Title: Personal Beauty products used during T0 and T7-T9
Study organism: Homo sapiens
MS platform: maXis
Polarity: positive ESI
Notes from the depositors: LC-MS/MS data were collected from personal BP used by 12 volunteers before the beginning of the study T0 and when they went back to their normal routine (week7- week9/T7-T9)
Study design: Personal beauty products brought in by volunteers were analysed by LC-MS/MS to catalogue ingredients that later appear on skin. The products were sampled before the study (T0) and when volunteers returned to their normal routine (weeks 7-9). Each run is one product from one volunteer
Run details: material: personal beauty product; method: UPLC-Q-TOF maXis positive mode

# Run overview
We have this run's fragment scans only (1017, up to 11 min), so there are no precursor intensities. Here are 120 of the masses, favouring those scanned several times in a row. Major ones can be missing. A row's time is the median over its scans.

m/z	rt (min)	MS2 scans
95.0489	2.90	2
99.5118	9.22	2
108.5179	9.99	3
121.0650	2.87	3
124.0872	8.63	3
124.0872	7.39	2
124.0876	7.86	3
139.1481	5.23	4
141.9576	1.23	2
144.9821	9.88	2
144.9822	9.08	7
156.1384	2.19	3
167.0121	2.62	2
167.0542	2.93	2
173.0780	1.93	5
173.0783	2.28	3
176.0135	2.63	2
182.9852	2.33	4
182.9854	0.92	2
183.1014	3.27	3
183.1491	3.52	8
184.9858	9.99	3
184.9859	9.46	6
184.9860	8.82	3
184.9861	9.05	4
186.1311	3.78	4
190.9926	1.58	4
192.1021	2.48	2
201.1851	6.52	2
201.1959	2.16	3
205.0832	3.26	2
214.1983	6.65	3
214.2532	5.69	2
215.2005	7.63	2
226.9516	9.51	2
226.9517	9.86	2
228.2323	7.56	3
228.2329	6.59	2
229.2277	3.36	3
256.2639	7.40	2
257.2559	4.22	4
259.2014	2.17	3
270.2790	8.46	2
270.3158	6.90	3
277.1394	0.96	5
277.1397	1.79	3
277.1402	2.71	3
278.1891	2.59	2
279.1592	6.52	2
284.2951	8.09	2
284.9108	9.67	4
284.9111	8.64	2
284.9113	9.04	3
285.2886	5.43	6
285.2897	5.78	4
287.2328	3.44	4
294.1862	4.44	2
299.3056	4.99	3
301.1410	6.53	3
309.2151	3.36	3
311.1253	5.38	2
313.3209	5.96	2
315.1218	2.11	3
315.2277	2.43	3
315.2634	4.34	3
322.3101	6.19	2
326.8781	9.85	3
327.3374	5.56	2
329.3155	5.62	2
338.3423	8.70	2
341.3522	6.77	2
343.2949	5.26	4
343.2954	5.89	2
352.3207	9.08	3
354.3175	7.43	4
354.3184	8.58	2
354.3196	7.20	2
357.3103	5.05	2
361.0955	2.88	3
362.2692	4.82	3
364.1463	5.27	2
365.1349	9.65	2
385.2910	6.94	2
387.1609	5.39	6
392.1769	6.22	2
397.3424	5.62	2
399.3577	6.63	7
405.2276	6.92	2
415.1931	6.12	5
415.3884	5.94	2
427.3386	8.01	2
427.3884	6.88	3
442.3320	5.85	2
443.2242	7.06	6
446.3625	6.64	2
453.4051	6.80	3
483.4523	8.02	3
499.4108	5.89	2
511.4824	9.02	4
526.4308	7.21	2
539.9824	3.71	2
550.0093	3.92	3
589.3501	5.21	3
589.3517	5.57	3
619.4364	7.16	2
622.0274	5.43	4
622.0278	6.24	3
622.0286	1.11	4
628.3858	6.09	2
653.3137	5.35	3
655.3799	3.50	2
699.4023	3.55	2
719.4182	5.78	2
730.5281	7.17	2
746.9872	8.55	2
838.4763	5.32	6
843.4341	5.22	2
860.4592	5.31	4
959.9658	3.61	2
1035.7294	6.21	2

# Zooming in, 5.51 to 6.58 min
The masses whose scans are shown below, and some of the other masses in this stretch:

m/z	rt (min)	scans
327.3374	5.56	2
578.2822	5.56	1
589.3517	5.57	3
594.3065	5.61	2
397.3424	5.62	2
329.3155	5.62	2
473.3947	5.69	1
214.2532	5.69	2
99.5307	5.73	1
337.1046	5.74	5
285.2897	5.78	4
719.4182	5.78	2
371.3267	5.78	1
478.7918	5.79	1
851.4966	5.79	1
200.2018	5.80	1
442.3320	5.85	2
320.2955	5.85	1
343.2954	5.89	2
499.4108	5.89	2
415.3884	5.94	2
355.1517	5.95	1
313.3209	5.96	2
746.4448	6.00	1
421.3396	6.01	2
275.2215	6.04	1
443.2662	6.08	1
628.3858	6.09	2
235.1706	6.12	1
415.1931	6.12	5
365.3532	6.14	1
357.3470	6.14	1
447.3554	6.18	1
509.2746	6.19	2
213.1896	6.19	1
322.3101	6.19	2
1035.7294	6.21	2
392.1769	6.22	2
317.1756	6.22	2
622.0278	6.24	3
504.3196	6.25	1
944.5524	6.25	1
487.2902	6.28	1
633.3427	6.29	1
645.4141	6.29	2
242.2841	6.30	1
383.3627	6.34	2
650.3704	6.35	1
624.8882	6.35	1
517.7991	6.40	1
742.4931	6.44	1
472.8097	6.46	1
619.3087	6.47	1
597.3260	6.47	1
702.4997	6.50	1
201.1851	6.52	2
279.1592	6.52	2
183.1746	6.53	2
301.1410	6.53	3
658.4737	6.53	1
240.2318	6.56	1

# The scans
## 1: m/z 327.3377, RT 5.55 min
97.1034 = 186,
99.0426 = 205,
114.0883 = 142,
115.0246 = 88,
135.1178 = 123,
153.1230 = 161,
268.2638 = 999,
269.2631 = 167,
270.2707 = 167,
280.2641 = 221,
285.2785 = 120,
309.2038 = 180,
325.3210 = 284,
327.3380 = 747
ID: Neutral losses: C3H9N to 268.2638. Candidate ion formulas, none certain: C20H43N2O+, score 0.12.

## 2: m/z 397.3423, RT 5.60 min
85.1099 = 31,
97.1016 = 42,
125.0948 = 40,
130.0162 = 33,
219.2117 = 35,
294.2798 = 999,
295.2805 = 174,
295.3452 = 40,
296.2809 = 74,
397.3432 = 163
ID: Tentative composition C23H45N2O3+. Estimated probability 0.57.
Annotated peaks:
  m/z 97.1016 C7H13+
  m/z 294.2798 C19H36NO+
  m/z 397.3432 C23H45N2O3+ precursor

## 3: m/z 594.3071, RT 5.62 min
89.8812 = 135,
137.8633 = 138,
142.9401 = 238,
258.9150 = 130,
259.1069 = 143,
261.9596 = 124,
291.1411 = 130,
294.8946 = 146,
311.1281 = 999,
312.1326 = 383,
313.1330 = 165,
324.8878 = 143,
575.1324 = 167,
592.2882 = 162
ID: Tentative composition C35H40N5O4+. Estimated probability 0.66.
Annotated peaks:
  m/z 259.1069 C14H15N2O3+
  m/z 313.1330 C21H17N2O+

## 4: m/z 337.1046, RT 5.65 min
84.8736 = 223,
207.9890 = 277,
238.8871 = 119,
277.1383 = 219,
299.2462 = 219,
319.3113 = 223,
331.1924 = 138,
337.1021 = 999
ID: The ion is C18H18NaO5+. Another ion of the same compound would help confirm this.

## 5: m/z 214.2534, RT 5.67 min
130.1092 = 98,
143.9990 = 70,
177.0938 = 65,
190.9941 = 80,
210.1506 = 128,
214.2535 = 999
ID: Tentative composition C14H32N+.

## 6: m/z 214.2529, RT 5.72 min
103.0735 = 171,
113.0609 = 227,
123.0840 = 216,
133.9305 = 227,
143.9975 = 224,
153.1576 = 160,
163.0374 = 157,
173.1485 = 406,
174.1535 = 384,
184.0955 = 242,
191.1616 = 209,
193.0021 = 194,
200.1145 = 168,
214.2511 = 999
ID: Tentative composition C14H32N+. Some main peaks are unassigned, so the spectrum may be mixed.

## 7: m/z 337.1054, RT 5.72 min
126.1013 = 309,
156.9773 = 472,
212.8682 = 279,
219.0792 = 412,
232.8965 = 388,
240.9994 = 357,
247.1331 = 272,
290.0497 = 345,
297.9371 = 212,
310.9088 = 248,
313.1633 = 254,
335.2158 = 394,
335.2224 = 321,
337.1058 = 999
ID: Tentative composition C18H18NaO5+. Another ion of the same compound would help confirm this. Some main peaks are unassigned, so the spectrum may be mixed.

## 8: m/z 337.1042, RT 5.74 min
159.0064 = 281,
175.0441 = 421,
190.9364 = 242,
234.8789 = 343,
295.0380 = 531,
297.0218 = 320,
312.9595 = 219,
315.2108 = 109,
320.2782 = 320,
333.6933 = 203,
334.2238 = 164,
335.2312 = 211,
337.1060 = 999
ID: Tentative composition C18H18NaO5+. Another ion of the same compound would help confirm this. Some main peaks are unassigned, so the spectrum may be mixed.

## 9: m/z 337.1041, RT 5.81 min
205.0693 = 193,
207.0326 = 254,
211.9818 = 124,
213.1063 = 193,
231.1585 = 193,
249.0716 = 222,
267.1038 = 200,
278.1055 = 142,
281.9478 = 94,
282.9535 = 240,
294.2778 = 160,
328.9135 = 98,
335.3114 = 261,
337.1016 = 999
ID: Tentative composition C18H18NaO5+. Another ion of the same compound would help confirm this. Some main peaks are unassigned, so the spectrum may be mixed.

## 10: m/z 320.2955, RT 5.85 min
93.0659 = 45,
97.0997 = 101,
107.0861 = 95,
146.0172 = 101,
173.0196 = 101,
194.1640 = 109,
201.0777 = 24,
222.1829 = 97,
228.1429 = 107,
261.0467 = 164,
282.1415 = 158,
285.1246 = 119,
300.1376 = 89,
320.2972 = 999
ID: No annotation.

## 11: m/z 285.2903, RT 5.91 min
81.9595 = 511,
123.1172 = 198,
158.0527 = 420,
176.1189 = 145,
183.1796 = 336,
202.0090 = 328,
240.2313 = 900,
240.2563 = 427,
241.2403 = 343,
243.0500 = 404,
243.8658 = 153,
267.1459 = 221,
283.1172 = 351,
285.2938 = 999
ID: Neutral losses: C2H7N to 240.2313.

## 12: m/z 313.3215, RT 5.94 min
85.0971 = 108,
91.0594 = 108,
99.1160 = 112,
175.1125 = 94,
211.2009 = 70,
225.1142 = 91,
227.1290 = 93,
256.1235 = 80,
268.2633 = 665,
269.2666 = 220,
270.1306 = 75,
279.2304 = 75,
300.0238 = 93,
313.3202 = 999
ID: The ion is C19H41N2O+. This scan alone may not settle the call.

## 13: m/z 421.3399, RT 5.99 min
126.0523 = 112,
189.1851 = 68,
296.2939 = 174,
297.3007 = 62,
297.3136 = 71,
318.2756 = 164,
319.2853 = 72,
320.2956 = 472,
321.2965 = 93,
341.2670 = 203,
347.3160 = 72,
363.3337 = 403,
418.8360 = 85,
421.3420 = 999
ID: Tentative composition C23H46N2NaO3+. Estimated probability 0.56.
Annotated peaks:
  m/z 126.0523 C4H9NNaO2+
  m/z 189.1851 C11H25O2+
  m/z 296.2939 C19H38NO+
  m/z 297.3136 C20H41O+
  m/z 318.2756 C19H37NNaO+
  m/z 320.2956 C21H38NO+
  m/z 421.3420 C23H46N2NaO3+ precursor
Structure candidates for C23H46N2O3 [M+Na]+, most likely first:
  0.50 pendecamaine, CCCCCCCCCCCCCCCC(=O)NCCC[N+](C)(C)CC(=O)[O-]
  0.50 something else

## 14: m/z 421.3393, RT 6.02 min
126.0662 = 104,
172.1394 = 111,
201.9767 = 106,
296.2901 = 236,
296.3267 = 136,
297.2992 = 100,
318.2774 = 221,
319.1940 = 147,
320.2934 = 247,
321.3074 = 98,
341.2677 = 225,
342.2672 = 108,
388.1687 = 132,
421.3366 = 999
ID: The ion is C23H46N2NaO3+. Another ion of the same compound would help confirm this.

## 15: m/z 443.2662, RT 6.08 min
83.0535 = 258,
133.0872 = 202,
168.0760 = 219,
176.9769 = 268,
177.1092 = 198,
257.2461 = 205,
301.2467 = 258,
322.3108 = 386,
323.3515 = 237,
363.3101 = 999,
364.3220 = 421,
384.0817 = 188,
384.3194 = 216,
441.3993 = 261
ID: The ion is C20H43O8S+. This scan alone may not settle the call. Some main peaks are unassigned, so the spectrum may be mixed.

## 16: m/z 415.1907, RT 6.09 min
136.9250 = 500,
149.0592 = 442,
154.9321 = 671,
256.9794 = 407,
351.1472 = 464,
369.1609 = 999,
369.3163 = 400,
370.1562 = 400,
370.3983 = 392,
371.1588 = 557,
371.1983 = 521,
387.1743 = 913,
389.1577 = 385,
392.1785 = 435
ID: Neutral losses: CO2 to 371.1983.

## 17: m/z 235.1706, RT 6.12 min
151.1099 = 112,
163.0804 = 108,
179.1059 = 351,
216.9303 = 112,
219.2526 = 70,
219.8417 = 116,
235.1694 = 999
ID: Tentative composition C15H23O2+. This scan alone may not settle the call.

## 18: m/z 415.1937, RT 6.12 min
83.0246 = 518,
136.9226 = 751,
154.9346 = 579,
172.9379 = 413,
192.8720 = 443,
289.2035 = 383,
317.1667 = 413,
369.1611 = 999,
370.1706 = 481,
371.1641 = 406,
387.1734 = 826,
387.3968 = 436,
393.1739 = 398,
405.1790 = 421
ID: Neutral losses: CH3NO to 370.1706.

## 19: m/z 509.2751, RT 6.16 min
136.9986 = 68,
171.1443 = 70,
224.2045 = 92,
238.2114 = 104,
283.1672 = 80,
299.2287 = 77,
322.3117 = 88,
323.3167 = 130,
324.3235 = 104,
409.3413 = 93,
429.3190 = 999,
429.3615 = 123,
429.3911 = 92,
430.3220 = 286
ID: [M+Na]+ of C22H46O9S; a weak lead is C12-alkyl-5-ethoxy-sulfate, CCCCCCCCCCCCOCCOCCOCCOCCOCCOS(=O)(=O)O or something close to it. Another ion of the same compound would help confirm this. Estimated probability 0.55.
Annotated peaks:
  m/z 429.3190 C22H46NaO6+

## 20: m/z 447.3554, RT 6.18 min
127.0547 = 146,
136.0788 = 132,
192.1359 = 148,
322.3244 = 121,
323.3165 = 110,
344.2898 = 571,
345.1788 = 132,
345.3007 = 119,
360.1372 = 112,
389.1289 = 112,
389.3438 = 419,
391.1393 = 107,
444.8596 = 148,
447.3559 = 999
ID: Tentative composition C25H48N2NaO3+. Another ion of the same compound would help confirm this.

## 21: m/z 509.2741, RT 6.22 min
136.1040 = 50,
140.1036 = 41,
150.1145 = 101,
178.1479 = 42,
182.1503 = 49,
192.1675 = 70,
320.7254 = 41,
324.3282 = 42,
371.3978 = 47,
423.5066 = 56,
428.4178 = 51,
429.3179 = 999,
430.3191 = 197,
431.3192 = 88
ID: Tentative composition C22H46NaO9S+. Another ion of the same compound would help confirm this. Estimated probability 0.72.
Annotated peaks:
  m/z 429.3179 C22H46NaO6+

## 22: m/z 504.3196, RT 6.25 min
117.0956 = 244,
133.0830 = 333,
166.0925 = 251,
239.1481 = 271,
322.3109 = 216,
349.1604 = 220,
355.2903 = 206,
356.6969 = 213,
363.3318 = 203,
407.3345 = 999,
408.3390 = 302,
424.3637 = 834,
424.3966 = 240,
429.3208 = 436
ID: Elutes with scan 19, and together they fit one molecule, C22H46O9S, as [M+Na]+ there and [M+NH4]+ here. The ion is then C22H50NO9S+.

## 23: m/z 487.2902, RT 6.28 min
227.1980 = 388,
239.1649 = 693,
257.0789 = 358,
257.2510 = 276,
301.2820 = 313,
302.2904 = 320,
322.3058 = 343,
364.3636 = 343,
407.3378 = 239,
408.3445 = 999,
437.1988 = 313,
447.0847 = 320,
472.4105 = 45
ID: Tentative composition C22H47O9S+. This scan alone may not settle the call. Some main peaks are unassigned, so the spectrum may be mixed.

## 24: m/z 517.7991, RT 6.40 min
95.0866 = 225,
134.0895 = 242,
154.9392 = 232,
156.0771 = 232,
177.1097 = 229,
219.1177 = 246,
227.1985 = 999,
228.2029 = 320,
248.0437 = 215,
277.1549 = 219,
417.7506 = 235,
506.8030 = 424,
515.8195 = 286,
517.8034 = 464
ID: Not annotated.

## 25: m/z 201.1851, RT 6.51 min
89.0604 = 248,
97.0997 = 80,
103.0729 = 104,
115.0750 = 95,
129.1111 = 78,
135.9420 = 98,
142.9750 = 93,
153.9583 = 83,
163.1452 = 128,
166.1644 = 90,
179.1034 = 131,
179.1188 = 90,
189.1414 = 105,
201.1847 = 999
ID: Tentative composition C12H25O2+.

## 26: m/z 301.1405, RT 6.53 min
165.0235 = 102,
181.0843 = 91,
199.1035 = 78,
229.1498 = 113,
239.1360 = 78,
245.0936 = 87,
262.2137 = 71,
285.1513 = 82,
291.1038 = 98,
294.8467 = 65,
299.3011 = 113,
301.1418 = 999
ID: The ion is C16H22NaO4+. Another ion of the same compound would help confirm this.

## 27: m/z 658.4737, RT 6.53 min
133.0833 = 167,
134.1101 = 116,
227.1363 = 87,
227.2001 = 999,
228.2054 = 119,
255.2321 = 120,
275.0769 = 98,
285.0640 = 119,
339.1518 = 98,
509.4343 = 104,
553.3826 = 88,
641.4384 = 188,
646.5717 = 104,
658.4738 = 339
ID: Tentative composition C32H68NO12+. This spectrum alone may not be enough to confirm it. Estimated probability 0.66.
Annotated peaks:
  m/z 227.2001 C14H27O2+
  m/z 255.2321 C16H31O2+
  m/z 275.0769 C11H15O8+
  m/z 658.4738 C32H68NO12+ precursor
Structure candidates for C32H64O12 [M+NH4]+, most likely first:
  0.44 CCCCCCCCCCCC(=O)OCCOCCOCCOCCOCCOCCOCCOCCOCCOCCO
  0.56 something else

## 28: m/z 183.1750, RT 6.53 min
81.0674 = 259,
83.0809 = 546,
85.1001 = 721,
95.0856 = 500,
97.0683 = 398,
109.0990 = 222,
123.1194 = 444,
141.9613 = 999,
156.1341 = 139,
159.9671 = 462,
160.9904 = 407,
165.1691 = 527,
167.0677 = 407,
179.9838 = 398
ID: Tentative composition C12H23O+. Some main peaks are unassigned, so the spectrum may be mixed.

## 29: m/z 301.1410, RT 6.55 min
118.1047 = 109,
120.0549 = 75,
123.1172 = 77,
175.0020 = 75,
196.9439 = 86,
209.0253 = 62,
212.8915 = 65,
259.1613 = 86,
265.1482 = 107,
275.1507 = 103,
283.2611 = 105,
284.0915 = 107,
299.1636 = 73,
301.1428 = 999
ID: The ion is C16H22NaO4+. Another ion of the same compound would help confirm this.

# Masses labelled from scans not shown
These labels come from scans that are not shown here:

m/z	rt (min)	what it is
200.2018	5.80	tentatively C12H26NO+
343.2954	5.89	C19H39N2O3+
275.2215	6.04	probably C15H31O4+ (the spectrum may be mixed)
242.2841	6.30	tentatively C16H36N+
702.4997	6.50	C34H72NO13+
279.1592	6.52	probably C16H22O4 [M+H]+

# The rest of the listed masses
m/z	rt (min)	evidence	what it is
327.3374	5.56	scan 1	no label
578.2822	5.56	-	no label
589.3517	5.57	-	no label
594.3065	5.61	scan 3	tentatively C35H40N5O4+
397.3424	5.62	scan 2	tentatively C23H45N2O3+
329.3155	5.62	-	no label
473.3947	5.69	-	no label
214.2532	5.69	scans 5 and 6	tentatively C14H32N+
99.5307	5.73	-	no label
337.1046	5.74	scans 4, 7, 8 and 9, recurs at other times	probably C18H18NaO5+ (perhaps background, or a peak's tail)
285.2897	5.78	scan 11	no label
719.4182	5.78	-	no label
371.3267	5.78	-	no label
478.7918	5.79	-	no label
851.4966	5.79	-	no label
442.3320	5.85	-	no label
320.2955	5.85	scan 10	no label
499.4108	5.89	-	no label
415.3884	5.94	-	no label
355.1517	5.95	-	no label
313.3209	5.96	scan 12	probably C19H41N2O+
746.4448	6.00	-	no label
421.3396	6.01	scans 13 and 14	tentatively C23H46N2NaO3+
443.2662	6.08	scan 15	probably C20H43O8S+ (the spectrum may be mixed)
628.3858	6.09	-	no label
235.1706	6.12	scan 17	tentatively C15H23O2+
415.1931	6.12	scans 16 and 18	no label
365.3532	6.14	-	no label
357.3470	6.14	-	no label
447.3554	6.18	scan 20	tentatively C25H48N2NaO3+
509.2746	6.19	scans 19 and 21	tentatively C12-alkyl-5-ethoxy-sulfate or an isomer, C22H46O9S [M+Na]+, usually a lab contaminant
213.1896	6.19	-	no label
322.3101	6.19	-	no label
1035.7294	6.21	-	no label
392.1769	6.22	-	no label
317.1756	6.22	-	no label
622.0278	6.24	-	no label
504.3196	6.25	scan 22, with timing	probably [M+NH4]+ of the molecule that gives 509.2746 (tentatively C12-alkyl-5-ethoxy-sulfate or an isomer), usually a lab contaminant
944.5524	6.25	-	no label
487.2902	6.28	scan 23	tentatively C22H47O9S+ (the spectrum may be mixed)
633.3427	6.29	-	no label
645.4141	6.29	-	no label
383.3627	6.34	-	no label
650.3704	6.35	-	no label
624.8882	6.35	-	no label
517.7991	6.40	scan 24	no label
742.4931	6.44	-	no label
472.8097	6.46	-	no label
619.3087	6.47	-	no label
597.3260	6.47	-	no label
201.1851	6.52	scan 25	tentatively C12H25O2+
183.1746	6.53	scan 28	tentatively C12H23O+ (the spectrum may be mixed)
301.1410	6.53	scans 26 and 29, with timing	probably [M+Na]+ of the molecule that gives 279.1592 (C16H22O4)
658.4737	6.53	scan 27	tentatively C32H68NO12+
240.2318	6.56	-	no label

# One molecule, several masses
- At 6.19 min, 2 masses probably come from one molecule, tentatively C12-alkyl-5-ethoxy-sulfate or an isomer (C22H46O9S), usually a lab contaminant: 509.2746 [M+Na]+ and 504.3196 [M+NH4]+.
- At 6.52 min, 2 masses probably come from one molecule, C16H22O4: 279.1592 [M+H]+ and 301.1410 [M+Na]+.